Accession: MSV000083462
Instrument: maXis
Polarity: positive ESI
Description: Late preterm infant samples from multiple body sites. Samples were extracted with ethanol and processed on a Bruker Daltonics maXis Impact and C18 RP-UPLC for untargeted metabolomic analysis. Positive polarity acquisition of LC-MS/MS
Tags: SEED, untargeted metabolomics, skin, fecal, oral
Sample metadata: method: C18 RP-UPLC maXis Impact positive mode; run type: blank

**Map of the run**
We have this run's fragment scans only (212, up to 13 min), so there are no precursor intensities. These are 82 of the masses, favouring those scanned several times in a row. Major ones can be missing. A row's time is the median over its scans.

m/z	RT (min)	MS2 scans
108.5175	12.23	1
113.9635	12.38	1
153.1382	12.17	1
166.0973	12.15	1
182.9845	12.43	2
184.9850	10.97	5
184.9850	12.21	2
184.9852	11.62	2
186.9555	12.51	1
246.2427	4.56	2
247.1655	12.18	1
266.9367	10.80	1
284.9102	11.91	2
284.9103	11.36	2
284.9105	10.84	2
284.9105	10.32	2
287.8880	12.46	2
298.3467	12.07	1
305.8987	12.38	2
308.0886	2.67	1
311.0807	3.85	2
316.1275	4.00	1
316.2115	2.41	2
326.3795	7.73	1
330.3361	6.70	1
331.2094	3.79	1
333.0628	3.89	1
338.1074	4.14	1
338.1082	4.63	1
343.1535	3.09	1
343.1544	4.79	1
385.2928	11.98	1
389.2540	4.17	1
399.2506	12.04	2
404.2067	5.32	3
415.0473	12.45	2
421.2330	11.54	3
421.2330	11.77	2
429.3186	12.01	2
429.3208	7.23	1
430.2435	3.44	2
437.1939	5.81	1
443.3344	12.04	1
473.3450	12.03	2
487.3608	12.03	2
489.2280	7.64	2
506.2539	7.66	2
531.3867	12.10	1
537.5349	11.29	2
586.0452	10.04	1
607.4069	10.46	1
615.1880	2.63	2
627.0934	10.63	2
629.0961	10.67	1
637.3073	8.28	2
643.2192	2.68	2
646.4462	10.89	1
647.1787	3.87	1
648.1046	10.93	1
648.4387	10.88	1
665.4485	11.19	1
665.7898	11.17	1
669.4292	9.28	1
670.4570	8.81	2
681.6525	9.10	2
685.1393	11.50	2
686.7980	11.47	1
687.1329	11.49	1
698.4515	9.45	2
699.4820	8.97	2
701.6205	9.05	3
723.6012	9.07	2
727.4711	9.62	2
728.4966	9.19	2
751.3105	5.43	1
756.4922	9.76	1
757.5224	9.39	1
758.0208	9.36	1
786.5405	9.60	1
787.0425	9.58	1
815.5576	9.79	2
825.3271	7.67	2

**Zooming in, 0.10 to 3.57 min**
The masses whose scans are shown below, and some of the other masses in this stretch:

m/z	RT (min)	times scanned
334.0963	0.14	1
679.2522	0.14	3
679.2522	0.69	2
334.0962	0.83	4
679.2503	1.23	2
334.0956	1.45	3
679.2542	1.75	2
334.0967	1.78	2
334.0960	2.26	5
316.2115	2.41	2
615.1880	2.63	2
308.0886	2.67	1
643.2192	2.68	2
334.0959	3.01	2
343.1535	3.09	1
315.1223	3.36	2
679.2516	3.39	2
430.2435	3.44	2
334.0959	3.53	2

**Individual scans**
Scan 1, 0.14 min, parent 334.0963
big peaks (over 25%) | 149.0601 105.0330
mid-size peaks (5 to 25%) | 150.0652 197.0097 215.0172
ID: Unassigned.

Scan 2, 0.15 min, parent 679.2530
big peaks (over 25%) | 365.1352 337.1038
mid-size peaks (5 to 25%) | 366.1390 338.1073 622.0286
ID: Candidate ion formulas, none certain: C40H39O10+ 0.15.

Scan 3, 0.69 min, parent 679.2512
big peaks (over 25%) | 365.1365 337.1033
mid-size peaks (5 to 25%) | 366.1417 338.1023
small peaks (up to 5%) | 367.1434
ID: Candidate ion formulas, none certain: C40H39O10+ 0.13.

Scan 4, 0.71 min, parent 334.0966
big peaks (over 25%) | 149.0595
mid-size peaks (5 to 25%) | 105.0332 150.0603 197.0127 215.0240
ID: Candidate ion formulas, none certain: C13H20NO7S+ 0.58. Under C13H20NO7S+: assigned ions: 215.0240 C5H11O7S+, 197.0127 C5H9O6S+, 149.0595 C9H9O2+, 105.0332 C7H5O+.

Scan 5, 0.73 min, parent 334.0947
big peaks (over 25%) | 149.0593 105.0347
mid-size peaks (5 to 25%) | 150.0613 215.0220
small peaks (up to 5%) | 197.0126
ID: Not annotated.

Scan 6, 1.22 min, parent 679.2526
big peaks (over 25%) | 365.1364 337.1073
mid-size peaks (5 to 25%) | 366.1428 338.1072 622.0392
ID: Candidate ion formulas, none certain: C40H39O10+ 0.11.

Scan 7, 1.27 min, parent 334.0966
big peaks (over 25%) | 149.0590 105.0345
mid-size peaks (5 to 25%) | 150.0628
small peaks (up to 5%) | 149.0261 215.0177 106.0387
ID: No confident match or formula.

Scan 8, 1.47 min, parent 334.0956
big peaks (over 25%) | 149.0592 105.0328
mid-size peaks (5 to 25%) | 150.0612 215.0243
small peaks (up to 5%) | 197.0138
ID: Unassigned.

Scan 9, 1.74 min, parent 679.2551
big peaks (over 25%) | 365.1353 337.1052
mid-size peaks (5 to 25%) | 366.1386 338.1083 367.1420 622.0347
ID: Candidate ion formulas, none certain: C40H39O10+ 0.13.

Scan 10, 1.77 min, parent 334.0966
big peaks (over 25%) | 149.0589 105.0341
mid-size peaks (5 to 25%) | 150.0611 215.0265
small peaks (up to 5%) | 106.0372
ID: Unknown.

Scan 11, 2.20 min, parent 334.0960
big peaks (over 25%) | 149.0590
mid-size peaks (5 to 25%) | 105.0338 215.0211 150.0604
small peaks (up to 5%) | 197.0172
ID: Unknown.

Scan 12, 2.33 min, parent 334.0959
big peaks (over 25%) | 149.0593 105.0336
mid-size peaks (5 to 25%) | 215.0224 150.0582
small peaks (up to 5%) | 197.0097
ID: Candidate ion formulas, none certain: C13H20NO7S+ 0.49.

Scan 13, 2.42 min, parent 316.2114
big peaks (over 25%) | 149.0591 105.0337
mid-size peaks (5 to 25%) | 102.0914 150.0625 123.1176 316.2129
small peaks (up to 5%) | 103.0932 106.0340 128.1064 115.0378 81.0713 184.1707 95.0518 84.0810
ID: Ion C16H30NO5+, likely [M+H]+ of C16H29NO5; structure open. This scan alone may not settle the call.
Ranked candidates for C16H29NO5 [M+H]+:
  COC(=O)CCC(=O)OCCN1C(C)(C)CC(O)CC1(C)C 0.09
  CC1(C)CC(OC(=O)CCCC(=O)O)CC(C)(C)N1CCO (in silico) 0.03
  not listed 0.88
Peak formulas, by exact mass:
  m/z 102.0914 C5H12NO+
  m/z 105.0337 C7H5O+
  m/z 123.1176 C9H15+
  m/z 149.0591 C9H9O2+
  m/z 316.2129 C16H30NO5+ (precursor)

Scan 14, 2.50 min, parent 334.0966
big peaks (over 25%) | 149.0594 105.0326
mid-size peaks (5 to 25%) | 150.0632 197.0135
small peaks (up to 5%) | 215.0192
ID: Unknown.

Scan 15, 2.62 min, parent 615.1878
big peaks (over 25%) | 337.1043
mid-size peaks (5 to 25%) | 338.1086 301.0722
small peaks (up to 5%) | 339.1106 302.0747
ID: Best ion formula, uncertain: C26H40NaO11S2+. Another ion of the same compound would help confirm this.

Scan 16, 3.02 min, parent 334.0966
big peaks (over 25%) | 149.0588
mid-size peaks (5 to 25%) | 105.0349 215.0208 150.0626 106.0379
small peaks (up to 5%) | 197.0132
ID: Unknown.

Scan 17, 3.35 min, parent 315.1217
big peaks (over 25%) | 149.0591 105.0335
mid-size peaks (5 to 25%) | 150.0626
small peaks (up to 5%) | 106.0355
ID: [M+H]+ of C18H18O5; a weak lead is Diethylene glycol dibenzoate, O=C(OCCOCCOC(=O)c1ccccc1)c1ccccc1 or something close to it. This scan alone may not settle the call.
Ranked candidates for C18H18O5 [M+H]+:
  Diethylene glycol dibenzoate, O=C(OCCOCCOC(=O)c1ccccc1)c1ccccc1 0.32
  COc1ccc2c(c1)OC1c3cc(OC)c(OC)cc3OCC21 0.04
  not listed 0.64
Peak formulas, by exact mass:
  m/z 105.0335 C7H5O+
  m/z 149.0591 C9H9O2+

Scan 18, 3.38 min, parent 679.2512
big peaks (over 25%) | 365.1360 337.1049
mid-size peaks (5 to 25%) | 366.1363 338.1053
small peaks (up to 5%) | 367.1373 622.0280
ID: Best ion formula, uncertain: C38H40NaO10+. Another ion of the same compound would help confirm this.

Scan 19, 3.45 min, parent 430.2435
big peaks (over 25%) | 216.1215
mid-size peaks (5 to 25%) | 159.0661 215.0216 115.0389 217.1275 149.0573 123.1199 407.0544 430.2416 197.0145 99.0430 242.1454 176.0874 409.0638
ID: Likely COC(=O)CCC(=O)OCCN1C(C)(C)CC(OC(=O)CCC(=O)OC)CC1(C)C (C21H35NO8, [M+H]+).
Ranked candidates for C21H35NO8 [M+H]+:
  COC(=O)CCC(=O)OCCN1C(C)(C)CC(OC(=O)CCC(=O)OC)CC1(C)C 0.76
  not listed 0.24
Peak formulas, by exact mass:
  m/z 99.0430 C5H7O2+
  m/z 115.0389 C5H7O3+ from *C(=O)CCC(=O)OC
  m/z 159.0661 C7H11O4+ from *CCOC(=O)CCC(=O)OC
  m/z 216.1215 C10H18NO4+
  m/z 430.2416 C21H36NO8+ (precursor)

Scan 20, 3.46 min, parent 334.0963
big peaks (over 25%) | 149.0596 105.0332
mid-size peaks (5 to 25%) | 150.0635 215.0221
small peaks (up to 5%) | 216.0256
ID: No annotation.

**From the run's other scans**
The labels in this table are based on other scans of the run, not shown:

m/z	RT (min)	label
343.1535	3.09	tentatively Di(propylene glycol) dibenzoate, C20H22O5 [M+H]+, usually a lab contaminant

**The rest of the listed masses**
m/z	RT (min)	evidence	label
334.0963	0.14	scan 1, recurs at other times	unknown (perhaps background, or a peak's tail)
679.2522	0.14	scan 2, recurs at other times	unknown (perhaps background, or a peak's tail)
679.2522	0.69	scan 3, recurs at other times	unknown (perhaps background, or a peak's tail)
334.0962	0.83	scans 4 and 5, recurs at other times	unknown (perhaps background, or a peak's tail)
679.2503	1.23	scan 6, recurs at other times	unknown (perhaps background, or a peak's tail)
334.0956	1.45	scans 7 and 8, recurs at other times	unknown (perhaps background, or a peak's tail)
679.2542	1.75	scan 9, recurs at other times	unknown (perhaps background, or a peak's tail)
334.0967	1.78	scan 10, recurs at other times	unknown (perhaps background, or a peak's tail)
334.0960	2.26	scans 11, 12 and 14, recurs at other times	unknown (perhaps background, or a peak's tail)
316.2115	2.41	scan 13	probably C16H29NO5 [M+H]+
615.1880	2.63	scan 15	tentatively C26H40NaO11S2+
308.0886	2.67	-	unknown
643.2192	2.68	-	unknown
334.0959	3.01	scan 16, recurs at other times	unknown (perhaps background, or a peak's tail)
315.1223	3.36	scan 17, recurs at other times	tentatively Diethylene glycol dibenzoate or an isomer, C18H18O5 [M+H]+, usually a lab contaminant (perhaps background, or a peak's tail)
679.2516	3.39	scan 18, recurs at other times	tentatively C38H40NaO10+ (perhaps background, or a peak's tail)
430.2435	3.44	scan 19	likely COC(=O)CCC(=O)OCCN1C(C)(C)CC(OC(=O)CCC(=O)OC)CC1(C)C, C21H35NO8 [M+H]+, usually a lab contaminant
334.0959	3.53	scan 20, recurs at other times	unknown (perhaps background, or a peak's tail)